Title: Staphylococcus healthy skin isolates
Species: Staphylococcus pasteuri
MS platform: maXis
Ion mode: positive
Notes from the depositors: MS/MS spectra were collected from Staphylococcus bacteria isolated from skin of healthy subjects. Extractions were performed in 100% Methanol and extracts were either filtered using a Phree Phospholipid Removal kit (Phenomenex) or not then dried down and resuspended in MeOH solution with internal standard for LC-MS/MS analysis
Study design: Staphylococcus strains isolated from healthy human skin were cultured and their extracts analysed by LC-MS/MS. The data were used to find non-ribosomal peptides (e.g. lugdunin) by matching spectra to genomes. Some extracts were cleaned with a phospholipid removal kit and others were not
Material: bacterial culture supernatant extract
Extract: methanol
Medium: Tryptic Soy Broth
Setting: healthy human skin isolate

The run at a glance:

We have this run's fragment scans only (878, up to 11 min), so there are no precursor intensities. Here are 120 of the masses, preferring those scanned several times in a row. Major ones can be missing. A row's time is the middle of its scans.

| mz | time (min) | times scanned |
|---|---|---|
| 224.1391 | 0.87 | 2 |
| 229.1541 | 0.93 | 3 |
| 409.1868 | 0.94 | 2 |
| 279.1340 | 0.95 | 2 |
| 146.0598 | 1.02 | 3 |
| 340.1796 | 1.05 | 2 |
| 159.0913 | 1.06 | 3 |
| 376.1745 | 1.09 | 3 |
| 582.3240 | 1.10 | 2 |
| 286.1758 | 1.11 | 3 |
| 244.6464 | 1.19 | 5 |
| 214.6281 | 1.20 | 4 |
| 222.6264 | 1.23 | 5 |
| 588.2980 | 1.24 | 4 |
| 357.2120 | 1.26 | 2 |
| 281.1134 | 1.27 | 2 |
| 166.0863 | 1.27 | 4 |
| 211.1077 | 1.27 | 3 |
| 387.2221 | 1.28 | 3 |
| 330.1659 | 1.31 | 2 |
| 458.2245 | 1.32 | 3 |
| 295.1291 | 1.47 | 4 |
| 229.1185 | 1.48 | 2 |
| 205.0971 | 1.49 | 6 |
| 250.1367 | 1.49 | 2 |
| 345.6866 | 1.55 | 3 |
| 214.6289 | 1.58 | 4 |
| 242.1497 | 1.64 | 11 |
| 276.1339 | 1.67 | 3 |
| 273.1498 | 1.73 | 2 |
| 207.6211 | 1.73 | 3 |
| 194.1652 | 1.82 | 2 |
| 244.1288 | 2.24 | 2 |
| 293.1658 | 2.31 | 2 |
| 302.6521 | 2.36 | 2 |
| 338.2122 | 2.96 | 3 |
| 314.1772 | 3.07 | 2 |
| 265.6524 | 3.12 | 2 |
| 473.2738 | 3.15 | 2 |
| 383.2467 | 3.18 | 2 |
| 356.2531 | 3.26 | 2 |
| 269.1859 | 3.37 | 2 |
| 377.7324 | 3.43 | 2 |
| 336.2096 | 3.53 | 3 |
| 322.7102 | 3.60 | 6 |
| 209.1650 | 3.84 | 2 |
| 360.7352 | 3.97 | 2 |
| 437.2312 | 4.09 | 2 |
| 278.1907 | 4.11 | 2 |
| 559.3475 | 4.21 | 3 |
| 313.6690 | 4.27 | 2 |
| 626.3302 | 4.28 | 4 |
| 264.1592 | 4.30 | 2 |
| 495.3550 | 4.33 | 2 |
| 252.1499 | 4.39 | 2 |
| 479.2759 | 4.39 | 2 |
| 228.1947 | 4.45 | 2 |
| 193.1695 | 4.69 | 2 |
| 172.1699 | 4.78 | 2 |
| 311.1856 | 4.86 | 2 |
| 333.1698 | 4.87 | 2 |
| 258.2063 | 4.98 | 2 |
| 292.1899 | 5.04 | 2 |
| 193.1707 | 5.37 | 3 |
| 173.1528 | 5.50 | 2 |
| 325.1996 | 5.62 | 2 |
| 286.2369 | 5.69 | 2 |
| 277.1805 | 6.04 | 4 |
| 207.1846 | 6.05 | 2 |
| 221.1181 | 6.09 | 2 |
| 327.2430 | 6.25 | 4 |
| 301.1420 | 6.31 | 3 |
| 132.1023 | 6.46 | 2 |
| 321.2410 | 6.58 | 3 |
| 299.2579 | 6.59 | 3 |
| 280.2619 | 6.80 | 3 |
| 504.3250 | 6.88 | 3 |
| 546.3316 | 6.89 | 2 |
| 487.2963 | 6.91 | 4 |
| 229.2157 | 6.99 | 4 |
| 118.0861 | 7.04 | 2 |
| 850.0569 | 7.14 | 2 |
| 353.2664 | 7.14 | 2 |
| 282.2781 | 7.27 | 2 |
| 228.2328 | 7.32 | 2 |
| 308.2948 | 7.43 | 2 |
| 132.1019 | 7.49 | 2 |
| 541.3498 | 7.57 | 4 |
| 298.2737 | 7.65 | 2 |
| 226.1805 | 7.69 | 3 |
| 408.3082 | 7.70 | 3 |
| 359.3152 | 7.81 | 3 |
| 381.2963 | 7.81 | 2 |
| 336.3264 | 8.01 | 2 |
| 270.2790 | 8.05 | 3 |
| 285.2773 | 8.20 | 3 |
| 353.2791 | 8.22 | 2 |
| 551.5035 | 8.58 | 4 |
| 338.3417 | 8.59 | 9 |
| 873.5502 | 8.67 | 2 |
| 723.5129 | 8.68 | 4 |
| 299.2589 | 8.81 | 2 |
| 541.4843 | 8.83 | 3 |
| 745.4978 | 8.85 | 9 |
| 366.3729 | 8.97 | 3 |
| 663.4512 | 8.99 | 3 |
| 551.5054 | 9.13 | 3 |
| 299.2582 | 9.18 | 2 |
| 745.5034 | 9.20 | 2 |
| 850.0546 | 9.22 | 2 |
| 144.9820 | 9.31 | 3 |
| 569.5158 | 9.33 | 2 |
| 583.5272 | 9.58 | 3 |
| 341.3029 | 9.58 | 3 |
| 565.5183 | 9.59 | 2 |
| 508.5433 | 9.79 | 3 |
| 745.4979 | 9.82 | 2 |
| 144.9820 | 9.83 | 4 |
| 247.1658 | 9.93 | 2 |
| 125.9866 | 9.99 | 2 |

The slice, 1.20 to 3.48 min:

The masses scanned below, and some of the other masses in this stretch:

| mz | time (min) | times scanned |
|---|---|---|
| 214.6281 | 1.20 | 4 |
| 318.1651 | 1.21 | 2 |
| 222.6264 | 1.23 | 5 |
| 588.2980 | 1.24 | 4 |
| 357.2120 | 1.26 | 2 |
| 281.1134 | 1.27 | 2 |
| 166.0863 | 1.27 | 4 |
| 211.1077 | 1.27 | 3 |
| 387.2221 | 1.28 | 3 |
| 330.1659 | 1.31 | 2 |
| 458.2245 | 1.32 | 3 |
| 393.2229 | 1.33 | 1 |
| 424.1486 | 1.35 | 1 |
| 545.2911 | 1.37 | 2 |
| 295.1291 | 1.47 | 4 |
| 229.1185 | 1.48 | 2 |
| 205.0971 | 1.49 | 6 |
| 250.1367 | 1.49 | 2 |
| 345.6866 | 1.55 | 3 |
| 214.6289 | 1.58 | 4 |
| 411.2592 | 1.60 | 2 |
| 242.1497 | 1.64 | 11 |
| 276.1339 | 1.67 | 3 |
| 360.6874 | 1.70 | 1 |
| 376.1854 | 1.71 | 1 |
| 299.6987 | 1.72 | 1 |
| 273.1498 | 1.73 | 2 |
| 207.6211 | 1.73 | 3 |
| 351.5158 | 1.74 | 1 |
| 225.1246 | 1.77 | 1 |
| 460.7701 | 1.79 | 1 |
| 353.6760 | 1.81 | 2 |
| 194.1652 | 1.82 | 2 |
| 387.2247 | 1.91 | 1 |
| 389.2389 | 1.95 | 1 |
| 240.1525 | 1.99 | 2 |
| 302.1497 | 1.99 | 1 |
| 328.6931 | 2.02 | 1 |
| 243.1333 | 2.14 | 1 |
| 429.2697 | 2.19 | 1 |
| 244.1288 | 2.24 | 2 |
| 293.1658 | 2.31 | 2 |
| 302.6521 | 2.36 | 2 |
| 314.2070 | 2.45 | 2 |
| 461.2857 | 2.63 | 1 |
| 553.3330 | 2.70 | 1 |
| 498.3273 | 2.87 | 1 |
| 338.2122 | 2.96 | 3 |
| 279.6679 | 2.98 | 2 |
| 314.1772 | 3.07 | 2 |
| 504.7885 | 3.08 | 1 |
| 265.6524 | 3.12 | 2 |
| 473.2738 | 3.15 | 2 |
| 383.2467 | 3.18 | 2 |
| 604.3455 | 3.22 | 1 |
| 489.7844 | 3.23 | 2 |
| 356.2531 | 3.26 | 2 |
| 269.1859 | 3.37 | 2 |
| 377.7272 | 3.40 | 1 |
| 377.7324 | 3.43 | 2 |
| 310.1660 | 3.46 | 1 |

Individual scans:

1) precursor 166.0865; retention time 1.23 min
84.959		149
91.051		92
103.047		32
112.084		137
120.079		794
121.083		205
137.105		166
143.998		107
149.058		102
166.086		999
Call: Ion formula probably C9H12NO2+. May be an in-source fragment.

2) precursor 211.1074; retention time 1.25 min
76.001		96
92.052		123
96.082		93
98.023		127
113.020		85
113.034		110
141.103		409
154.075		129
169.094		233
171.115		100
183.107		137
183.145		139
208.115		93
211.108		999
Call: Ion formula probably C10H15N2O3+. This scan alone may not settle the call.

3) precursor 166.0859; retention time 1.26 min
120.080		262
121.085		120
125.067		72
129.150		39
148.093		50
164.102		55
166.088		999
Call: The ion is C9H12NO2+. May be an in-source fragment.

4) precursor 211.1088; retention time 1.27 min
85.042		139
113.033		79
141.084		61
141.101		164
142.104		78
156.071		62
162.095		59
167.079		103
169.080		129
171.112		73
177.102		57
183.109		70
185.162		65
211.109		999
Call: Ion formula probably C10H15N2O3+. This scan alone may not settle the call.

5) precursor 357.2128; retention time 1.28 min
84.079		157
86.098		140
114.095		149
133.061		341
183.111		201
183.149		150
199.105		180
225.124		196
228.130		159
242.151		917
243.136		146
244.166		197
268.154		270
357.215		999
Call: Low-mass fragments fit 86.098 C5H12N+, 84.079 C5H10N+. Commonly read as 86.098 (leucine or isoleucine immonium), 84.079 (lysine or pipecolate immonium), though other structures fit.

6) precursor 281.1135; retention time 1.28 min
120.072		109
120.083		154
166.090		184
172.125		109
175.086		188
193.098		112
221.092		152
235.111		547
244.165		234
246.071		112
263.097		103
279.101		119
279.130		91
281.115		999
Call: Ion formula probably C13H17N2O5+.

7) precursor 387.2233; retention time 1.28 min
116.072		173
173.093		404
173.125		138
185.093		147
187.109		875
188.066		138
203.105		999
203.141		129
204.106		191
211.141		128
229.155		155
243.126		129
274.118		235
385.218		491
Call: C17H31N4O6+; most likely C17H30N4O6 as [M+H]+. No structure assigned. This scan alone may not settle the call.
Annotated peaks: 116.072: C5H10NO2+ | 173.093: C7H13N2O3+ | 185.093: C8H13N2O3+ | 187.109: C8H15N2O3+ | 188.066: C6H10N3O4+ | 211.141: C6H19N4O4+ | 229.155: C11H21N2O3+ | 274.118: C14H16N3O3+

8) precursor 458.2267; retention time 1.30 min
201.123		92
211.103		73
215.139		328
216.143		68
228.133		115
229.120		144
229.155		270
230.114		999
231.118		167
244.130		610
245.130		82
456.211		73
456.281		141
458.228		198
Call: C19H32N5O8+; most likely C19H31N5O8 as [M+H]+. No structure assigned.
Annotated peaks: 201.123: C9H17N2O3+ | 211.103: C5H15N4O5+ | 215.139: C10H19N2O3+ | 228.133: C10H18N3O3+ | 229.155: C11H21N2O3+ | 230.114: C9H16N3O4+ | 244.130: C10H18N3O4+ | 458.228: C19H32N5O8+ (precursor)
Ranked candidates for C19H31N5O8 [M+H]+: CC(C)C(NC(=O)C(N)CCC(=O)O)C(=O)N1CCCC1C(=O)NC(CC(N)=O)C(=O)O (in silico), p=0.16 | something else, p=0.84

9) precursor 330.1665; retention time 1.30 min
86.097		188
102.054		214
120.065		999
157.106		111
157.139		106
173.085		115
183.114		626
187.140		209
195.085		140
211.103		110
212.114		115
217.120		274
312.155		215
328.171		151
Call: Ion formula probably C19H24NO4+. This scan alone may not settle the call.
Annotated peaks: 86.097: C5H12N+ | 102.054: C4H8NO2+ | 120.065: C4H10NO3+ | 217.120: C14H17O2+

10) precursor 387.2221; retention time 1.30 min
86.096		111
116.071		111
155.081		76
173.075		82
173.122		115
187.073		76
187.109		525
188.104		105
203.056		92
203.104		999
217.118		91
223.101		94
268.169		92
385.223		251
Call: C17H31N4O6+; most likely C17H30N4O6 as [M+H]+. No structure assigned. Likely class: Polypeptides. This scan alone may not settle the call.
Annotated peaks: 86.096: C5H12N+ | 116.071: C5H10NO2+ | 155.081: C7H11N2O2+ | 187.109: C8H15N2O3+ | 217.118: C9H17N2O4+ | 223.101: C6H15N4O5+

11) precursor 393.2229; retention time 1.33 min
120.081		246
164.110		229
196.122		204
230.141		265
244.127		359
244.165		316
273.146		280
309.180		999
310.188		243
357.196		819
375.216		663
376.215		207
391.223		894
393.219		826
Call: Ion formula probably C17H33N2O8+. This scan alone may not settle the call.
Annotated peaks: 120.081: C8H10N+ | 273.146: C12H21N2O5+ | 309.180: C16H25N2O4+ | 375.216: C17H31N2O7+ (loss of H2O) | 393.219: C17H33N2O8+ (precursor)

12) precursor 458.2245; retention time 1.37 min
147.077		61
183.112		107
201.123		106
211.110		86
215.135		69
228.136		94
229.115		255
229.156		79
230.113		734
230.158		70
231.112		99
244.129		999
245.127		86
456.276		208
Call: C19H32N5O8+; most likely C19H31N5O8 as [M+H]+. No structure assigned. This scan alone may not settle the call.
Annotated peaks: 147.077: C5H11N2O3+ | 183.112: C9H15N2O2+ | 201.123: C9H17N2O3+ | 211.110: C15H15O+ | 230.113: C9H16N3O4+ | 230.158: C9H20N5O2+ | 231.112: C13H15N2O2+ | 244.129: C10H18N3O4+
Ranked candidates for C19H31N5O8 [M+H]+: CC(C)C(NC(=O)C(N)CCC(=O)O)C(=O)N1CCCC1C(=O)NC(CC(N)=O)C(=O)O (in silico), p=0.11 | something else, p=0.89

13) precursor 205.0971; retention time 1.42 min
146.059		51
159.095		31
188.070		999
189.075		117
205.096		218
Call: Likely Tryptophan, NC(Cc1c[nH]c2ccccc12)C(=O)O (C11H12N2O2, [M+H]+).
Annotated peaks: 146.059: C9H8NO+ (loss of C2H5NO) | 188.070: C11H10NO2+ (loss of NH3) | 205.096: C11H13N2O2+ (precursor)
Ranked candidates for C11H12N2O2 [M+H]+: Tryptophan, NC(Cc1c[nH]c2ccccc12)C(=O)O, p=0.78 | something else, p=0.22

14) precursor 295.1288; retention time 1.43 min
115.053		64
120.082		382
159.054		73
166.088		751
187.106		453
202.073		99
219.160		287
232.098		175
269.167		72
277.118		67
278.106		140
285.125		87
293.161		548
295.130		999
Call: Tentatively Glutamylphenylalanine, NC(CCC(=O)NC(Cc1ccccc1)C(=O)O)C(=O)O (C14H18N2O5, [M+H]+).
Annotated peaks: 115.053: C9H7+ | 120.082: C8H10N+ | 159.054: C9H7N2O+ | 166.088: C9H12NO2+ | 187.106: C8H15N2O3+ | 232.098: C13H14NO3+ (loss of CH5NO2) | 277.118: C14H17N2O4+ (loss of H2O) | 295.130: C14H19N2O5+ (precursor)
Ranked candidates for C14H18N2O5 [M+H]+: Glutamylphenylalanine, NC(CCC(=O)NC(Cc1ccccc1)C(=O)O)C(=O)O, p=0.61 | 4-amino-4-[(1-carboxy-2-phenylethyl)carbamoyl]butanoic acid, NC(CCC(=O)O)C(=O)NC(Cc1ccccc1)C(=O)O, p=0.04 | something else, p=0.35

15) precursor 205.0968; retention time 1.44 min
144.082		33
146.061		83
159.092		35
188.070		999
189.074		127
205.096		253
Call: Likely Tryptophan, NC(Cc1c[nH]c2ccccc12)C(=O)O (C11H12N2O2, [M+H]+). Likely class: Indoles and derivatives.
Annotated peaks: 146.061: C9H8NO+ (loss of C2H5NO) | 188.070: C11H10NO2+ (loss of NH3) | 205.096: C11H13N2O2+ (precursor)
Ranked candidates for C11H12N2O2 [M+H]+: Tryptophan, NC(Cc1c[nH]c2ccccc12)C(=O)O, p=0.82 | something else, p=0.18

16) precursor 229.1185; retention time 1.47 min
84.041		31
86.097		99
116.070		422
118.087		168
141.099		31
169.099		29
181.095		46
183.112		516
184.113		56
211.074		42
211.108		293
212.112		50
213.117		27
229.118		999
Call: C10H17N2O4+; most likely C10H16N2O4 as [M+H]+. No structure assigned. Likely class: Carboxylic acids and derivatives.
Annotated peaks: 86.097: C5H12N+ | 116.070: C5H10NO2+ | 118.087: C5H12NO2+ | 181.095: C9H13N2O2+ (loss of CH4O2) | 183.112: C9H15N2O2+ (loss of CH2O2) | 211.108: C10H15N2O3+ (loss of H2O) | 229.118: C10H17N2O4+ (precursor)
Ranked candidates for C10H16N2O4 [M+H]+: Pyroglutamylvaline, CC(C)C(NC(=O)C1CCC(=O)N1)C(=O)O, p=0.30 | 3-(3,6-dioxo-5-propan-2-ylpiperazin-2-yl)propanoic acid, CC(C)C1NC(=O)C(CCC(=O)O)NC1=O, p=0.11 | something else, p=0.59

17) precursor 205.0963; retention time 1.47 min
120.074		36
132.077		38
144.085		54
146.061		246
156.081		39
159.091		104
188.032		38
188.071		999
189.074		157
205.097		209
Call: Likely Tryptophan, NC(Cc1c[nH]c2ccccc12)C(=O)O (C11H12N2O2, [M+H]+). Likely class: Indoles and derivatives.
Annotated peaks: 146.061: C9H8NO+ (loss of C2H5NO) | 159.091: C10H11N2+ tryptophan immonium | 188.071: C11H10NO2+ (loss of NH3) | 205.097: C11H13N2O2+ (precursor)
Ranked candidates for C11H12N2O2 [M+H]+: Tryptophan, NC(Cc1c[nH]c2ccccc12)C(=O)O, p=0.82 | something else, p=0.18

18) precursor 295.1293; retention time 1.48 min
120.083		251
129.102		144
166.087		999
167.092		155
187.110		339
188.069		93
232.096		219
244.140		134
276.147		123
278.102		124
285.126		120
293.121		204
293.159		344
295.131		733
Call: Tentatively Glutamylphenylalanine, NC(CCC(=O)NC(Cc1ccccc1)C(=O)O)C(=O)O (C14H18N2O5, [M+H]+).
Annotated peaks: 129.102: C6H13N2O+ | 166.087: C9H12NO2+ | 187.110: C13H15O+ | 188.069: C11H10NO2+ | 232.096: C13H14NO3+ (loss of CH5NO2) | 278.102: C14H16NO5+ (loss of NH3) | 295.131: C14H19N2O5+ (precursor)
Ranked candidates for C14H18N2O5 [M+H]+: Glutamylphenylalanine, NC(CCC(=O)NC(Cc1ccccc1)C(=O)O)C(=O)O, p=0.61 | 4-amino-4-[(1-carboxy-2-phenylethyl)carbamoyl]butanoic acid, NC(CCC(=O)O)C(=O)NC(Cc1ccccc1)C(=O)O, p=0.03 | something else, p=0.36

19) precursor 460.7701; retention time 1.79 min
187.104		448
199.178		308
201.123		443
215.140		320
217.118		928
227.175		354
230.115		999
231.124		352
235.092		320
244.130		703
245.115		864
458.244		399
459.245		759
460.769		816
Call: No confident match or formula.

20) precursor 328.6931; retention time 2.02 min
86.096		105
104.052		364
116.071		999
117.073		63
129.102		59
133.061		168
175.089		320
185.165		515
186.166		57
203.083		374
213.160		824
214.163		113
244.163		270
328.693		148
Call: Low-mass fragments fit 116.071 C5H10NO2+, 86.096 C5H12N+.

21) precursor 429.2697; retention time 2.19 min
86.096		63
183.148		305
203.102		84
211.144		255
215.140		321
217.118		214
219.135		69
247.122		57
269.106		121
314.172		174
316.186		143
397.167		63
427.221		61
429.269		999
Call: The ion is C20H37N4O6+.
Annotated peaks: 86.096: C5H12N+ | 183.148: C10H19N2O+ | 203.102: C8H15N2O4+ | 211.144: C11H19N2O2+ | 215.140: C10H19N2O3+ | 217.118: C9H17N2O4+ | 316.186: C14H26N3O5+ | 429.269: C20H37N4O6+ (precursor)

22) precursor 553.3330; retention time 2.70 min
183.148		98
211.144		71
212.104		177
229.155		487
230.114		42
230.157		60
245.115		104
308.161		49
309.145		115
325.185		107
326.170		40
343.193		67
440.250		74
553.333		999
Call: C26H45N6O7+; most likely C26H44N6O7 as [M+H]+. No structure assigned.
Annotated peaks: 183.148: C10H19N2O+ | 211.144: C11H19N2O2+ | 212.104: C9H14N3O3+ | 229.155: C11H21N2O3+ | 230.114: C9H16N3O4+ | 308.161: C15H22N3O4+ | 309.145: C15H21N2O5+ | 553.333: C26H45N6O7+ (precursor)

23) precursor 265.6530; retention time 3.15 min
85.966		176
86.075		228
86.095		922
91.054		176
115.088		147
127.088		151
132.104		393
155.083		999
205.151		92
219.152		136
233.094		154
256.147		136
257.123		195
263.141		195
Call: No annotation.

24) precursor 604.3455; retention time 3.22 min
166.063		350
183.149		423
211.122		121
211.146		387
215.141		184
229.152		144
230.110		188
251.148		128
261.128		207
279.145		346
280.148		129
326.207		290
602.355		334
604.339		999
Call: C29H46N7O7+; most likely C29H45N7O7 as [M+H]+. No structure assigned.
Annotated peaks: 166.063: C12H8N+ | 183.149: C10H19N2O+ | 211.122: C14H15N2+ | 211.146: C16H19+ | 229.152: C11H21N2O3+ | 604.339: C29H46N7O7+ (precursor)

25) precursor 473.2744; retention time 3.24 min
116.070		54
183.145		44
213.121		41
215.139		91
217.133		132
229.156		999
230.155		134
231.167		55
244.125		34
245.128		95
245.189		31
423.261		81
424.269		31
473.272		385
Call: C25H37N4O5+; most likely C25H36N4O5 as [M+H]+. No structure assigned. This scan alone may not settle the call.
Annotated peaks: 116.070: C5H10NO2+ | 215.139: C10H19N2O3+ | 217.133: C13H17N2O+ | 230.155: C15H20NO+ | 245.128: C14H17N2O2+ | 423.261: C21H35N4O5+ (loss of C4H2)
Ranked candidates for C25H36N4O5 [M+H]+: CCC(C)C(NC(=O)C1CCCN1C(=O)C(Cc1ccccc1)NC(=O)C1CCCN1)C(=O)O (in silico), p=0.17 | CC(C)CC(NC(=O)C1CCCN1C(=O)C(Cc1ccccc1)NC(=O)C1CCCN1)C(=O)O (in silico), p=0.03 | something else, p=0.80

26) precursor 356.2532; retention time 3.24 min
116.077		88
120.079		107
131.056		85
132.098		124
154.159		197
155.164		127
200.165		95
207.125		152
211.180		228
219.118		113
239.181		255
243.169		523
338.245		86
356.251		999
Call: C18H34N3O4+; most likely C18H33N3O4 as [M+H]+. No structure assigned. Likely class: Carboxylic acids and derivatives. This scan alone may not settle the call.
Annotated peaks: 120.079: C8H10N+ | 154.159: C10H20N+ | 200.165: C11H22NO2+ | 211.180: C12H23N2O+ | 243.169: C12H23N2O3+ | 338.245: C18H32N3O3+ (loss of H2O) | 356.251: C18H34N3O4+ (precursor)

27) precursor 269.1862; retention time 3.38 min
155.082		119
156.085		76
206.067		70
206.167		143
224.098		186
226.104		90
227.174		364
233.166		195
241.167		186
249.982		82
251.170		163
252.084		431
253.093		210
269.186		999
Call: The ion is C14H25N2O3+. This scan alone may not settle the call.

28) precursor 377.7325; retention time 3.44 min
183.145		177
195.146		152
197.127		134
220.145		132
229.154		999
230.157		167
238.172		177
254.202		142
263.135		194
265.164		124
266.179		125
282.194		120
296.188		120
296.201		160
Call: Not annotated.

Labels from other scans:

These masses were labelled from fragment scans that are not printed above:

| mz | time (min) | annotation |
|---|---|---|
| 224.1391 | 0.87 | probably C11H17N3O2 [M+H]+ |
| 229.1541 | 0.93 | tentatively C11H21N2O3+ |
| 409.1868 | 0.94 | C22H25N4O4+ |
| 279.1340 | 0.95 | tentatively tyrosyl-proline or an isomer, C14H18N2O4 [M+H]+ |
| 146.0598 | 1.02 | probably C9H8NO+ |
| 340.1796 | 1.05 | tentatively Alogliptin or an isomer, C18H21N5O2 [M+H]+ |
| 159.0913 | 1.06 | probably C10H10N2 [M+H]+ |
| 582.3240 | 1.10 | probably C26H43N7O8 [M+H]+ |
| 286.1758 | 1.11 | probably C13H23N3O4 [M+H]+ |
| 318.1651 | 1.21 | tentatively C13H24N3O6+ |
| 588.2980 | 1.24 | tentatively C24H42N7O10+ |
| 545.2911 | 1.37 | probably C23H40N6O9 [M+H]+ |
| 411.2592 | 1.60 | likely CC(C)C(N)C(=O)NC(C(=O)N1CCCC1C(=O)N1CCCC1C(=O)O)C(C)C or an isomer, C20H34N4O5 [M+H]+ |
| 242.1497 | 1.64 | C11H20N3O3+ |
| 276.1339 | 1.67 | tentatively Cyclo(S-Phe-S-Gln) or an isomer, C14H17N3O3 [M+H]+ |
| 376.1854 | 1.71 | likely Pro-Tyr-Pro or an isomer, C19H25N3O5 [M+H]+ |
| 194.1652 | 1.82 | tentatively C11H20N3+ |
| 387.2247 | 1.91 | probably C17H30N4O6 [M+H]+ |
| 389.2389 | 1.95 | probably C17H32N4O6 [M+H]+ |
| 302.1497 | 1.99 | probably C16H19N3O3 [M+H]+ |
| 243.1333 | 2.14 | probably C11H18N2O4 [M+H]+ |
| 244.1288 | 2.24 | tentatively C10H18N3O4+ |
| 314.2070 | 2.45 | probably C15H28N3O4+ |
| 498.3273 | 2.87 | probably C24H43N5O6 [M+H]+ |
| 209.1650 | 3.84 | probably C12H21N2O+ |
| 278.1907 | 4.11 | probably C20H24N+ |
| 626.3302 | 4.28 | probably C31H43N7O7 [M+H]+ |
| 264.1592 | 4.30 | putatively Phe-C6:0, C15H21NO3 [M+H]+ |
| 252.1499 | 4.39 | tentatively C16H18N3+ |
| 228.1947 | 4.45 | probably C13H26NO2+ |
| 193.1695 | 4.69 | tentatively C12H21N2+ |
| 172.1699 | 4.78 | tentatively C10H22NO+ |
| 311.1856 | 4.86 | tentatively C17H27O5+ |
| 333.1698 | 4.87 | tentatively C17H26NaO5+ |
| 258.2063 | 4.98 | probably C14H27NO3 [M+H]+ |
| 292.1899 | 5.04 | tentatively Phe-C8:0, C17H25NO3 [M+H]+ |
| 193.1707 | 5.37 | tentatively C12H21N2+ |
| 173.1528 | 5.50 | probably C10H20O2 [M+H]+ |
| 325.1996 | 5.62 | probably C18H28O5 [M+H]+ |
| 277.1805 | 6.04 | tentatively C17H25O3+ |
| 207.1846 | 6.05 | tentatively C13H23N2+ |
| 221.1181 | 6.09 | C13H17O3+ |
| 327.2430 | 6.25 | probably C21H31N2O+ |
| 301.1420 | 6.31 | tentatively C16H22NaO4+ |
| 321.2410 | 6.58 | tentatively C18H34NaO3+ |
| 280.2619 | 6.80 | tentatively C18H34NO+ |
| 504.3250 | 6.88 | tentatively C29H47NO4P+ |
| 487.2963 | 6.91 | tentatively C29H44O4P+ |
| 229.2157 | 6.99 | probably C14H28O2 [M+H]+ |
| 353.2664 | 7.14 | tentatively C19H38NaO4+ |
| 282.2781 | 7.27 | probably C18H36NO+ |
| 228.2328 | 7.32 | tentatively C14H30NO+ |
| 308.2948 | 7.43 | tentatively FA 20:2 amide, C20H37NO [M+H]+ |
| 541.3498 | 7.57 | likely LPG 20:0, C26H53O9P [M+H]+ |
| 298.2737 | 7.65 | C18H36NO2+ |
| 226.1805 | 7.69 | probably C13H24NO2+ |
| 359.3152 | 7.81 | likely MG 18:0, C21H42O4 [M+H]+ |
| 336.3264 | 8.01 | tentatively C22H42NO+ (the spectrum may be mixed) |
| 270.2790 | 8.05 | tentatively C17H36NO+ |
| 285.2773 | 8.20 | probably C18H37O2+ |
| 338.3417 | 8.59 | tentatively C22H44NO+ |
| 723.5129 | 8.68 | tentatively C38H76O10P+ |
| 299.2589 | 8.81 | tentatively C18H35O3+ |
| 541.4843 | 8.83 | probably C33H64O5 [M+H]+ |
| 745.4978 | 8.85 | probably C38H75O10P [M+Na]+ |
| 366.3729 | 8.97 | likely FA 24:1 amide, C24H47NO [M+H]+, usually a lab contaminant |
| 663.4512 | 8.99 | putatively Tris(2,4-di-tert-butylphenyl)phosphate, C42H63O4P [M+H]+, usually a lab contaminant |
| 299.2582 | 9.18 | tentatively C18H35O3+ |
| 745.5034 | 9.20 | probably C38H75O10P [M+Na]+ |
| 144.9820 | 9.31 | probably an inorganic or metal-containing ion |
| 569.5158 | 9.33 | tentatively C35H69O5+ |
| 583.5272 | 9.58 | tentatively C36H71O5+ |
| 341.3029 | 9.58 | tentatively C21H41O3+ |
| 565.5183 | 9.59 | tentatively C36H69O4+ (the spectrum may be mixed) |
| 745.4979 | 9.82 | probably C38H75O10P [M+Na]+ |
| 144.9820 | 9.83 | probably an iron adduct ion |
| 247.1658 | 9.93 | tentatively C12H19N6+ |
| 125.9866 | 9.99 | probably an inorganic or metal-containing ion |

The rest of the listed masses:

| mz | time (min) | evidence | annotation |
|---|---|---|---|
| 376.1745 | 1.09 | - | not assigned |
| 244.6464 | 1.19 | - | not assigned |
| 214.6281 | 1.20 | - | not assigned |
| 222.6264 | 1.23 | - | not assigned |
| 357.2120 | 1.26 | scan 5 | not assigned |
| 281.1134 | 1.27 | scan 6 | tentatively C13H17N2O5+ |
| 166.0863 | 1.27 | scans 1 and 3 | tentatively C9H12NO2+ |
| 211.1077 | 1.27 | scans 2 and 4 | tentatively C10H15N2O3+ |
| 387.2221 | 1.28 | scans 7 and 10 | probably C17H30N4O6 [M+H]+ |
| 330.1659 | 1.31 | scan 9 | tentatively C19H24NO4+ |
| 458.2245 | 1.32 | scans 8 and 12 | probably C19H31N5O8 [M+H]+ |
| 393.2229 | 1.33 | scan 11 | tentatively C17H33N2O8+ |
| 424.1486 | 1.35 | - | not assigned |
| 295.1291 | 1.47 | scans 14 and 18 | tentatively Glutamylphenylalanine, C14H18N2O5 [M+H]+ |
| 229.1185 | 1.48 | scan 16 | probably C10H16N2O4 [M+H]+ |
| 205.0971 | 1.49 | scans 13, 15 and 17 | likely Tryptophan, C11H12N2O2 [M+H]+ |
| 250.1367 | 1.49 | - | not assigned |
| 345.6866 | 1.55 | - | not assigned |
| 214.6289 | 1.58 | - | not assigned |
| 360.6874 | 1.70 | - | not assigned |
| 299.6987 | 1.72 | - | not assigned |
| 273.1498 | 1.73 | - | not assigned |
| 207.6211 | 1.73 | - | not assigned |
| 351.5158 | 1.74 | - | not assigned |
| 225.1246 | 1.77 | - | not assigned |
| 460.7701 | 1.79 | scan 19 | not assigned |
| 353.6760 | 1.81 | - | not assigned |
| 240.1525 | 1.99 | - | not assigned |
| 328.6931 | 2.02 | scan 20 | not assigned |
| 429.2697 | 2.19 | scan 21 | C20H37N4O6+ |
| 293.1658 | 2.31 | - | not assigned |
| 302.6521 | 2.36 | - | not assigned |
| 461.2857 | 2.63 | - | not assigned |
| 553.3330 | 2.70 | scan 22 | probably C26H44N6O7 [M+H]+ |
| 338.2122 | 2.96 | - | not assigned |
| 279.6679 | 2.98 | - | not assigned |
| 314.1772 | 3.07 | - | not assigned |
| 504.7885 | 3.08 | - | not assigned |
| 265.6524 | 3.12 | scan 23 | not assigned |
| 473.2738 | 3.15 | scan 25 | probably C25H36N4O5 [M+H]+ |
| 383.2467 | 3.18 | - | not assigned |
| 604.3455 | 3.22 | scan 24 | probably C29H45N7O7 [M+H]+ |
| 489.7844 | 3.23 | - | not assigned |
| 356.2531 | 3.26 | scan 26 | probably C18H33N3O4 [M+H]+ |
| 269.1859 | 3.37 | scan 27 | probably C14H25N2O3+ |
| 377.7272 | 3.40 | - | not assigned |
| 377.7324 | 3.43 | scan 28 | not assigned |
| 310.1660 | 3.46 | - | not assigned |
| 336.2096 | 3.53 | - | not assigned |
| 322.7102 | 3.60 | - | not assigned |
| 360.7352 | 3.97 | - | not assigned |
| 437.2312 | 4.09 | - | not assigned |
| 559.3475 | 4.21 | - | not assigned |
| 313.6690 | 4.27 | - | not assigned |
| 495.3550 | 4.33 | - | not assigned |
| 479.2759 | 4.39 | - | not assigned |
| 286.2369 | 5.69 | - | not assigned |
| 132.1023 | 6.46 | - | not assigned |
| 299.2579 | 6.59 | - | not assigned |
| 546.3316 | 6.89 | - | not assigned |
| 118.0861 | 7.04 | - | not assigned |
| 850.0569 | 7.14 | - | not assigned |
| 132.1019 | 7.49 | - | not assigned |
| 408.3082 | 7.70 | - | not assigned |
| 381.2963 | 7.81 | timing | probably [M+Na]+ of the molecule that gives 359.3152 (likely MG 18:0) |
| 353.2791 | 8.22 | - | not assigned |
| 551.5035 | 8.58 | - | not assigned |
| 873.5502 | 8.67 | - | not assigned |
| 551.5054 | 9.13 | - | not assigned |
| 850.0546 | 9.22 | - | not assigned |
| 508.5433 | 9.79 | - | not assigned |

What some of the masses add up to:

- At 7.81 min, 2 masses probably come from one molecule, likely MG 18:0 (C21H42O4): 359.3152 [M+H]+ and 381.2963 [M+Na]+.